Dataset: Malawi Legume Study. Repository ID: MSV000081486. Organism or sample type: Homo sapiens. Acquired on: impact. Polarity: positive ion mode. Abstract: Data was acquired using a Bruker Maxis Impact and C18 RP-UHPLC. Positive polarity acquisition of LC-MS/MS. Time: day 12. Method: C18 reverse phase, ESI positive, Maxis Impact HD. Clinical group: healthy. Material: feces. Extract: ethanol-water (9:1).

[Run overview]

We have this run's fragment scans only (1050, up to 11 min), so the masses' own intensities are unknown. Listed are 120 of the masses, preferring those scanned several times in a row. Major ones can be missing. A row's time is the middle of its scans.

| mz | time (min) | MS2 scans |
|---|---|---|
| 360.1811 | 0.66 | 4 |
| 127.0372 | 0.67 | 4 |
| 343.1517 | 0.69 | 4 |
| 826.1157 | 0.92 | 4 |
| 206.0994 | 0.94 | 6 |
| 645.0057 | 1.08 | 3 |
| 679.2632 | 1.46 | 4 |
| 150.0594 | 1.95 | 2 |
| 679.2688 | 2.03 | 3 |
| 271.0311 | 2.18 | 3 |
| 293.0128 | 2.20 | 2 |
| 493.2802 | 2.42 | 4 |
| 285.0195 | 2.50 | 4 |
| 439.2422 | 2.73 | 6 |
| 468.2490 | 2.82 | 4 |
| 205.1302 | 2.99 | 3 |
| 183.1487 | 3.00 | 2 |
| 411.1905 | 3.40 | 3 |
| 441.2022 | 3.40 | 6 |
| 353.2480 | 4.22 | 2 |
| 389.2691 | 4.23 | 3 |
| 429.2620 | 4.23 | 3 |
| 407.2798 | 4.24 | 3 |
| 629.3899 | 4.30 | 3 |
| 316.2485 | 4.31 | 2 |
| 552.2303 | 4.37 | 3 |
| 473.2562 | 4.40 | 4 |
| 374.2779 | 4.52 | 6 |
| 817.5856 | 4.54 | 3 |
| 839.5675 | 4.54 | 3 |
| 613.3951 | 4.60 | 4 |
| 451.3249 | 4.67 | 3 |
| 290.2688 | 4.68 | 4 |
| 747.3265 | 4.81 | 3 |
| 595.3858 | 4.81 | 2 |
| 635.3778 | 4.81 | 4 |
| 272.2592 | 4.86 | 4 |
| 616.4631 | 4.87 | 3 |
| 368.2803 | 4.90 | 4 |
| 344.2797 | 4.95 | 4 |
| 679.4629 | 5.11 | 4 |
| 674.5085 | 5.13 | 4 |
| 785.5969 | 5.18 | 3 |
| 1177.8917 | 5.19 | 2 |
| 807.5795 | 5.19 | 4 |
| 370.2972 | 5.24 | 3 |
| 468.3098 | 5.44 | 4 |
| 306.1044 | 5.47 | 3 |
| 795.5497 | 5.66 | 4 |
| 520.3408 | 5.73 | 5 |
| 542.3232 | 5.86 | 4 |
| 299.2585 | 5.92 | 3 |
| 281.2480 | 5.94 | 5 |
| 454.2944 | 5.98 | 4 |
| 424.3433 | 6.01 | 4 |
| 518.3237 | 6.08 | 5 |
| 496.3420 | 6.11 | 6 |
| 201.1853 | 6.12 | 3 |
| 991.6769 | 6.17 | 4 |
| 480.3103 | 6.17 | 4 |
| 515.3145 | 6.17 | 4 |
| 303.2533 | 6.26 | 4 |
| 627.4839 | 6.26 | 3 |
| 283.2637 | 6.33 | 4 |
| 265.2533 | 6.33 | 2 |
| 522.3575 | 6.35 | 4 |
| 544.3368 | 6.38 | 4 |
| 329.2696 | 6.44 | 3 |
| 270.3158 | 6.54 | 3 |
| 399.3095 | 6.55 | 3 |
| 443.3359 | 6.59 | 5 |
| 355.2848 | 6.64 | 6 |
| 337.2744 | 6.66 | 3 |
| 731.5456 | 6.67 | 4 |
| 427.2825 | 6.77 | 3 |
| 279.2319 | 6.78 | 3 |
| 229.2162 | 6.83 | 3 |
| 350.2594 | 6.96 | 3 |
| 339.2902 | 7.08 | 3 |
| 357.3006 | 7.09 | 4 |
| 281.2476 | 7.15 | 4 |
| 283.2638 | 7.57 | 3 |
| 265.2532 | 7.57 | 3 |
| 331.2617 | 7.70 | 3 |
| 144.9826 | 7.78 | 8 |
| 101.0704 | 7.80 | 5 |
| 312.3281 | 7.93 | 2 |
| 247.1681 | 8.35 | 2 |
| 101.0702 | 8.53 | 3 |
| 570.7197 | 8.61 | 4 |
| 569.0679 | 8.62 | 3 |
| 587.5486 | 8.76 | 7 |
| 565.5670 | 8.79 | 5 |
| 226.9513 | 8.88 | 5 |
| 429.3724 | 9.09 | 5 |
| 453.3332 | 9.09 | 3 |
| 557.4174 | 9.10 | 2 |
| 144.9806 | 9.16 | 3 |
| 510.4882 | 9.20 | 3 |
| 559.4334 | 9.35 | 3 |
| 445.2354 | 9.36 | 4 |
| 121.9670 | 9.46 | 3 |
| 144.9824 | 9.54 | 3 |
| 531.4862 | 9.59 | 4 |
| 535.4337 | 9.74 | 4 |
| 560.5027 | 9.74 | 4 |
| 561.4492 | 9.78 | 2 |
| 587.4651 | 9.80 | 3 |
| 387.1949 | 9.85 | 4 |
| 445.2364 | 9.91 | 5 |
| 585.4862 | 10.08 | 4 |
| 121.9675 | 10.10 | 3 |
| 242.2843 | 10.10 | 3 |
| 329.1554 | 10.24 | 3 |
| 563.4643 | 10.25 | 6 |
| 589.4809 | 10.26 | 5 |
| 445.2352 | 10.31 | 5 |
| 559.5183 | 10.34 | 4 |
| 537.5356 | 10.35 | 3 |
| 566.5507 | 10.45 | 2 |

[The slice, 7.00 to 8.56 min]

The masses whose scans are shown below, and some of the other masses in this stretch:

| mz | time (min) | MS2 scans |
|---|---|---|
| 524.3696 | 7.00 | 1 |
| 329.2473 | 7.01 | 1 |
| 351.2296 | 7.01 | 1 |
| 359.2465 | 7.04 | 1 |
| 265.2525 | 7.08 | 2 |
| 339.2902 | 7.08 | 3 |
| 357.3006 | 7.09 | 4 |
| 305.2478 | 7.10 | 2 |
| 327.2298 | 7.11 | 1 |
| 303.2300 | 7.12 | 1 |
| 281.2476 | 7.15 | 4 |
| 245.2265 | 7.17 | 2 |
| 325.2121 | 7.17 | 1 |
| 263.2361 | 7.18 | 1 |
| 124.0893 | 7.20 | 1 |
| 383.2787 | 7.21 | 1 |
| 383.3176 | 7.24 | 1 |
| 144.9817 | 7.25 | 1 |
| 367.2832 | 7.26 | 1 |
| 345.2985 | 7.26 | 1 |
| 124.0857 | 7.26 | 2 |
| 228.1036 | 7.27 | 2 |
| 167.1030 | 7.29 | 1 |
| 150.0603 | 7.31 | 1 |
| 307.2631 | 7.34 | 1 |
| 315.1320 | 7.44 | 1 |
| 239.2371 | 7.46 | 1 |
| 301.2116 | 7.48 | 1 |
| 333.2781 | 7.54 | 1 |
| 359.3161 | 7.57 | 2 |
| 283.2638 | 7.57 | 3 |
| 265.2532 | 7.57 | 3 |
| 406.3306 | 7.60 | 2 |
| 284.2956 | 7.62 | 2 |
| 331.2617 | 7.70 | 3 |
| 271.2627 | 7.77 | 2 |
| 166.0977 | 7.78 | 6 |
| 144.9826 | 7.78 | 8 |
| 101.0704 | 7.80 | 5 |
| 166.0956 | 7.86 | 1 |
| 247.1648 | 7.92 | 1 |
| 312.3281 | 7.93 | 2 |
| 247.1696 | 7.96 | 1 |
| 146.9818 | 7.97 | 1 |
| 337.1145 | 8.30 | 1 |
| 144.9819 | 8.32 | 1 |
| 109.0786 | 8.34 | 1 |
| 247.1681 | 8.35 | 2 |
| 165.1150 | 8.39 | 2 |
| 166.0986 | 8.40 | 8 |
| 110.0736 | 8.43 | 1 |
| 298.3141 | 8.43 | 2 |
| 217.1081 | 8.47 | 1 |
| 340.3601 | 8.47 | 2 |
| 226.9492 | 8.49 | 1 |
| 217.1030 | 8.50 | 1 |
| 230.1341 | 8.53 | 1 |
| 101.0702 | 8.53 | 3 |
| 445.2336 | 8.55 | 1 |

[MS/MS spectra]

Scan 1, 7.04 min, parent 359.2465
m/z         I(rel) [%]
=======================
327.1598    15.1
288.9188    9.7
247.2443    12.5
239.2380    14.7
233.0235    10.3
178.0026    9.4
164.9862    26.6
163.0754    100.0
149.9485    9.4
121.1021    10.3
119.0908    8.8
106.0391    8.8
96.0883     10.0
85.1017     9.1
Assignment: Small ions: 121.1021 C9H13+, 85.1017 C6H13+.

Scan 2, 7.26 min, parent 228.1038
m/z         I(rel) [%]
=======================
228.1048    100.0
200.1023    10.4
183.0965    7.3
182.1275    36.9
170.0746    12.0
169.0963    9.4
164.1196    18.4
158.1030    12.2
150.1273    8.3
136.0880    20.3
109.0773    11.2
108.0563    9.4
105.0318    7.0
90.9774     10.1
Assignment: Small ions: 109.0773 C6H9N2+.

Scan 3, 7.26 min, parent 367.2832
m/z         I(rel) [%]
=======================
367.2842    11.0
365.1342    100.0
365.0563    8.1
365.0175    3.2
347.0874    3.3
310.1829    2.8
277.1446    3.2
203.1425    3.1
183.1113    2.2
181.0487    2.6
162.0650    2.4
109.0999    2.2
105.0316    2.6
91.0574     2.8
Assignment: Best ion formula, uncertain: C20H40NaO4+. This ion alone may not settle the call. Some main peaks are unassigned, so the spectrum may be mixed.

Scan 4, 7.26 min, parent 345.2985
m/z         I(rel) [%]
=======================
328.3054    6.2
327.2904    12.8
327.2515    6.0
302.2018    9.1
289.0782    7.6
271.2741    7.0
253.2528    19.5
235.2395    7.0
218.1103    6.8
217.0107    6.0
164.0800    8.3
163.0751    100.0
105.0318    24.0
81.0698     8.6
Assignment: Composition C20H41O4+; not identified further. This scan alone may not settle the call.

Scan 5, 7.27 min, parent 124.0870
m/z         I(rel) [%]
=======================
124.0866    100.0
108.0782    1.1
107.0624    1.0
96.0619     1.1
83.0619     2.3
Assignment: Composition C6H10N3+; not identified further.

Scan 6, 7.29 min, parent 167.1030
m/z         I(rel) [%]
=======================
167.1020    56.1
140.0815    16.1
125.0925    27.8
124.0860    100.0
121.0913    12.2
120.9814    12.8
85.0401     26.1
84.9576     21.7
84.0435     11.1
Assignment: Precursor loses C2H2O to 125.0925.

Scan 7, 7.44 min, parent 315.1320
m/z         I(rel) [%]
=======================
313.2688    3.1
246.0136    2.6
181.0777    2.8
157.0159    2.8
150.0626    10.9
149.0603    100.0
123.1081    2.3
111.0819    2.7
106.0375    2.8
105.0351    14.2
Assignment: Formula candidates: C17H19N2O4+ 0.13.

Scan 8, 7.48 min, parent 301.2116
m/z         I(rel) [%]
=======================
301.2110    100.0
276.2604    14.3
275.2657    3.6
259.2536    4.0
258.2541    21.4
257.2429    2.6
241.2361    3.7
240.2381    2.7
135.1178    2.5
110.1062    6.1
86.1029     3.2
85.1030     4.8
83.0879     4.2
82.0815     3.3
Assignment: Small ions: 135.1178 C10H15+.

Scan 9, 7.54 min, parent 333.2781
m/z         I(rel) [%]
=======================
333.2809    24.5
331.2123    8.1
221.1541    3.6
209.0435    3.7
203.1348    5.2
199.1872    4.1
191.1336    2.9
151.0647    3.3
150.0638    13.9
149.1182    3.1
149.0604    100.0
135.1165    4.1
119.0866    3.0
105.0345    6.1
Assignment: Best ion formula, uncertain: C22H37O2+. This scan alone may not settle the call.
Assigned peaks: 105.0345 C7H5O+; 135.1165 C10H15+; 149.0604 C9H9O2+; 333.2809 C22H37O2+ (precursor)
Ranked candidates for C22H36O2 [M+H]+: Ganaxolone, CC(=O)C1CCC2C3CCC4CC(C)(O)CCC4(C)C3CCC12C (0.06); something else (0.94)

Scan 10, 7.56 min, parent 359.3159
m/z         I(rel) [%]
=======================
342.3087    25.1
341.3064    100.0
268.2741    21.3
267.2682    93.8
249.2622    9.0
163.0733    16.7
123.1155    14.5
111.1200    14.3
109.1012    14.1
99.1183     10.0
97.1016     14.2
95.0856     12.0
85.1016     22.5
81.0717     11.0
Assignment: Probably MG 18:0, C21H42O4, as [M+H]+.
Assigned peaks: 85.1016 C6H13+; 95.0856 C7H11+; 97.1016 C7H13+; 99.1183 C7H15+; 109.1012 C8H13+; 267.2682 C18H35O+; 341.3064 C21H41O3+

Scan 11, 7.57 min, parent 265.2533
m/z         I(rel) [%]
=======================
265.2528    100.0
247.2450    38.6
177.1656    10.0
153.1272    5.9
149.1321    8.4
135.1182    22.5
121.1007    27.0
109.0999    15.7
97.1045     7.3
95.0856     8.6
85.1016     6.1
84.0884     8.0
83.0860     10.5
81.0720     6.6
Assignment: Composition C18H33O+; not identified further.
Assigned peaks: 83.0860 C6H11+; 85.1016 C6H13+; 95.0856 C7H11+; 109.0999 C8H13+; 121.1007 C9H13+; 135.1182 C10H15+; 149.1321 C11H17+; 153.1272 C10H17O+; 177.1656 C13H21+; 265.2528 C18H33O+ (precursor)

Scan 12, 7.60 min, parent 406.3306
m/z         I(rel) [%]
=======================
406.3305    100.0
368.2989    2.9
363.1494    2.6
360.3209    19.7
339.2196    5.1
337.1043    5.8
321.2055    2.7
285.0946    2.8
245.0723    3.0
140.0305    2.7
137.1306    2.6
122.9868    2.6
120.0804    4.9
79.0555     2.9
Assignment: Composition C25H44NO3+; not identified further. This scan alone may not settle the call.

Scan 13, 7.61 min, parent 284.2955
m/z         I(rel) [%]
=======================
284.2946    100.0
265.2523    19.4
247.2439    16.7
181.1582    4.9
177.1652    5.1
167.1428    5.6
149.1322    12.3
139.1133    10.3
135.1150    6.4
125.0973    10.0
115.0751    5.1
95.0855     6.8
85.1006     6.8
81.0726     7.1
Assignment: Composition C18H38NO+; not identified further.

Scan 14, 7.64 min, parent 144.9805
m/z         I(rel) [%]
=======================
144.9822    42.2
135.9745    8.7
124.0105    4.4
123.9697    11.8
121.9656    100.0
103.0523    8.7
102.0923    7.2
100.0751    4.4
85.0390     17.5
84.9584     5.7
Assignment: Best ion formula, uncertain: C2H7ClO3P+. This scan alone may not settle the call. Some main peaks are unassigned, so the spectrum may be mixed.

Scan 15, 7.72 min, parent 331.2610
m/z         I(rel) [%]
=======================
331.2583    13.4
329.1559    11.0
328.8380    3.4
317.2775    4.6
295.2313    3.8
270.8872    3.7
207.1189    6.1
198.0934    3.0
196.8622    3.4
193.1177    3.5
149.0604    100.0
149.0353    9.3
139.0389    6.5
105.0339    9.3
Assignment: Best ion formula, uncertain: C22H35O2+. This scan alone may not settle the call.
Assigned peaks: 105.0339 C7H5O+; 149.0604 C9H9O2+

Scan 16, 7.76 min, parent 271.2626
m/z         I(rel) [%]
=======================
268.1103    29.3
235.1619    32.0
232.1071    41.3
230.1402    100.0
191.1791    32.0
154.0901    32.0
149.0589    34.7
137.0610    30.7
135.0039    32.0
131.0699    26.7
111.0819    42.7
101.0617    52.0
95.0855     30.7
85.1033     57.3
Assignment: Composition C17H35O2+; not identified further. This scan alone may not settle the call.

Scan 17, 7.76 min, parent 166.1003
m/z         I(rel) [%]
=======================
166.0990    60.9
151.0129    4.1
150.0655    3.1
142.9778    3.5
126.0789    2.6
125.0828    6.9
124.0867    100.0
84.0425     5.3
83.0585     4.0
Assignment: C8H12N3O+; most likely C8H11N3O as [M+H]+. No structure assigned.
Assigned peaks: 124.0867 C6H10N3+; 166.0990 C8H12N3O+ (precursor)

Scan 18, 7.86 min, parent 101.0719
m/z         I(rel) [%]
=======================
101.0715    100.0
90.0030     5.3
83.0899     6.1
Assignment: Composition C4H9N2O+; not identified further. This scan alone may not settle the call.

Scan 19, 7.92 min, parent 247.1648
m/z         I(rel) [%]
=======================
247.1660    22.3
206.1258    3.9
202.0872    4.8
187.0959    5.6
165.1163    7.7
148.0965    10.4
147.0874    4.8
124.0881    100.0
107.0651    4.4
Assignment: Best ion formula, uncertain: C12H19N6+. This scan alone may not settle the call.
Assigned peaks: 124.0881 C6H10N3+; 247.1660 C12H19N6+ (precursor)

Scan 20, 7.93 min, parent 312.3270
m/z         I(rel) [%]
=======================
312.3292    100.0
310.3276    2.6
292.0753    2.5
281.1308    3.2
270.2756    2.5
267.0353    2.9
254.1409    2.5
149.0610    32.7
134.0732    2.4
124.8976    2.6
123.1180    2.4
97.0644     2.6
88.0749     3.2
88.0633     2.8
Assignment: Best ion formula, uncertain: C20H42NO+. This scan alone may not settle the call.

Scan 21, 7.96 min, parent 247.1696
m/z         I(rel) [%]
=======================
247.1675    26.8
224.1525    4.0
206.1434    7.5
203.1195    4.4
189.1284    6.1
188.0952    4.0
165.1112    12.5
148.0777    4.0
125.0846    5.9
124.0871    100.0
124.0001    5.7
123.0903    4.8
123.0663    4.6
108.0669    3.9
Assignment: Best ion formula, uncertain: C16H23O2+. This scan alone may not settle the call.
Assigned peaks: 189.1284 C13H17O+; 247.1675 C16H23O2+ (precursor)

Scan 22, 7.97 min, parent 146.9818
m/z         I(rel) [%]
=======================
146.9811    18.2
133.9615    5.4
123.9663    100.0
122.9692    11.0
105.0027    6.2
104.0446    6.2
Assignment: Likely inorganic or metal-containing ion.

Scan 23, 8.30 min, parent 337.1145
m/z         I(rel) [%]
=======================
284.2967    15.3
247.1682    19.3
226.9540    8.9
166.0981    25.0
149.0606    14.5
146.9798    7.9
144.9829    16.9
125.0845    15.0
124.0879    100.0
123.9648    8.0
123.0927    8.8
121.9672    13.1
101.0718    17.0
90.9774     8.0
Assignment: Small ions: 123.0927 C7H11N2+, 101.0718 C4H9N2O+.

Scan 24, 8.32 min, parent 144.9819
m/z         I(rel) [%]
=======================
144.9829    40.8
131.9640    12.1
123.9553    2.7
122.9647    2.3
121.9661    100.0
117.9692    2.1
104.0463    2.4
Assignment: Best ion formula, uncertain: C5H2N2NaS+. This scan alone may not settle the call. Some main peaks are unassigned, so the spectrum may be mixed.

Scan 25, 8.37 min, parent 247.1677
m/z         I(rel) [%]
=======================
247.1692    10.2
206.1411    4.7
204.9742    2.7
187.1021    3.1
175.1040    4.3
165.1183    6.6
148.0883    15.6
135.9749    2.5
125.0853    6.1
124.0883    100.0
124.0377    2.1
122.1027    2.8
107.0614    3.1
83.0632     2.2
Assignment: Best ion formula, uncertain: C16H23O2+. This scan alone may not settle the call.

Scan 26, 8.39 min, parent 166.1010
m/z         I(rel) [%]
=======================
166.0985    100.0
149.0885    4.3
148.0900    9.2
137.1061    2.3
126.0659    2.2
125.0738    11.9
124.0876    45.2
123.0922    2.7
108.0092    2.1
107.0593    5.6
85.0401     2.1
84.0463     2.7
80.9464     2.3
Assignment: Precursor loses H2O to 148.0900.

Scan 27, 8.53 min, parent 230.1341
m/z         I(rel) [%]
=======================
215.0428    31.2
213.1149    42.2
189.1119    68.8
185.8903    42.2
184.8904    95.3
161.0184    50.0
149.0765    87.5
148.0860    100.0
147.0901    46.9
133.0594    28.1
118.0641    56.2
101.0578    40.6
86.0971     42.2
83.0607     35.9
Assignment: Small ions: 86.0971 C5H12N+, 83.0607 C4H7N2+.

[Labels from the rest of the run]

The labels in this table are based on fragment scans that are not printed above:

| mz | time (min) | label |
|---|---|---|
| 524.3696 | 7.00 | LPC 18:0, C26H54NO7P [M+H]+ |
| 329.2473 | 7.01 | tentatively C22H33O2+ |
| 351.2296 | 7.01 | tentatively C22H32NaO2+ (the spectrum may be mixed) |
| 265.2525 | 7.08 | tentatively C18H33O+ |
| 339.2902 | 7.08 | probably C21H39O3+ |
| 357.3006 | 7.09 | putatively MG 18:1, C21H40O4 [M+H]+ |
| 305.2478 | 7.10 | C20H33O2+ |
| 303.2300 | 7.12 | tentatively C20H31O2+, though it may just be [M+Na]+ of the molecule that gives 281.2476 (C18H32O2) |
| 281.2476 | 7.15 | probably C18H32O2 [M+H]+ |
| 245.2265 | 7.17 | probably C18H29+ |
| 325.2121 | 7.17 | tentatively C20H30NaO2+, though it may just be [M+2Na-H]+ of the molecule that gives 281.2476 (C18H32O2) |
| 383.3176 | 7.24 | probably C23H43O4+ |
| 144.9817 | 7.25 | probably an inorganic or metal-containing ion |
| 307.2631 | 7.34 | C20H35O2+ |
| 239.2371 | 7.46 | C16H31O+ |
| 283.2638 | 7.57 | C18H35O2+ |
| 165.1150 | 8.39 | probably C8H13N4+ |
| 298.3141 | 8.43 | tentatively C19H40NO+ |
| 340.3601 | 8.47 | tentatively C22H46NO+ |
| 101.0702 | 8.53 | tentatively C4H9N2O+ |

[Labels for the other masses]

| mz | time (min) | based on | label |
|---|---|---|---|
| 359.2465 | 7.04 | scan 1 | unlabelled |
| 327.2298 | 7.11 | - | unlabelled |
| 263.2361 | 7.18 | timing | probably [M+H-H2O]+ of the molecule that gives 281.2476 (C18H32O2) |
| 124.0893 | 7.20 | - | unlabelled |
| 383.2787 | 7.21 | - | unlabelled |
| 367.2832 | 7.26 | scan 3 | tentatively C20H40NaO4+ (the spectrum may be mixed) |
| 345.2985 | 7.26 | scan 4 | probably C20H41O4+ |
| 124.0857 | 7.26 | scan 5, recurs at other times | probably C6H10N3+ (perhaps background, or a peak's tail) |
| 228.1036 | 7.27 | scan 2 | unlabelled |
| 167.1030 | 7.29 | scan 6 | unlabelled |
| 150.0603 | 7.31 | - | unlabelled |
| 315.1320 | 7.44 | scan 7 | unlabelled |
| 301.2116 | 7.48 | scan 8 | unlabelled |
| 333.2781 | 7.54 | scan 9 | tentatively C22H37O2+ |
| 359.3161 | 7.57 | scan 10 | likely MG 18:0, C21H42O4 [M+H]+ |
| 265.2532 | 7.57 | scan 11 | C18H33O+ |
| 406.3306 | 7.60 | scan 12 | probably C25H44NO3+ |
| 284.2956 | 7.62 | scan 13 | probably C18H38NO+ |
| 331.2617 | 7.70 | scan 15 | tentatively C22H35O2+ |
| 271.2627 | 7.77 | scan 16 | probably C17H35O2+ |
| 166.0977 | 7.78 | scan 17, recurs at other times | probably C8H11N3O [M+H]+ (perhaps background, or a peak's tail) |
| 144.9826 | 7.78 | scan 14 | tentatively C2H7ClO3P+ (the spectrum may be mixed) |
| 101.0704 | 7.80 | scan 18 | probably C4H9N2O+ |
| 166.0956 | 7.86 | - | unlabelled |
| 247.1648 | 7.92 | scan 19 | tentatively C12H19N6+ |
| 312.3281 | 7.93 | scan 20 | tentatively C20H42NO+ |
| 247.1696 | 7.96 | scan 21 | tentatively C16H23O2+ |
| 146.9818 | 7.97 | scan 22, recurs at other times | probably an inorganic or metal-containing ion (perhaps background, or a peak's tail) |
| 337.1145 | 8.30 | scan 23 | unlabelled |
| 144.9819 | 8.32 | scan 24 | tentatively C5H2N2NaS+ (the spectrum may be mixed) |
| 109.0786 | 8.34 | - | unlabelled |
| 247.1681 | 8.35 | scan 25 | tentatively C16H23O2+ |
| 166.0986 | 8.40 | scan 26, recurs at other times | unlabelled (perhaps background, or a peak's tail) |
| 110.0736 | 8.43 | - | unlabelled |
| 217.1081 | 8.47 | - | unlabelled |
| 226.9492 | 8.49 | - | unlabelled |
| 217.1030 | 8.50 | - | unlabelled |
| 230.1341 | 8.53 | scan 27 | unlabelled |
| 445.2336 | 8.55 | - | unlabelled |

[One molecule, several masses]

- At 7.15 min, 2 masses probably come from one molecule, C18H32O2: 281.2476 [M+H]+ and 263.2361 [M+H-H2O]+.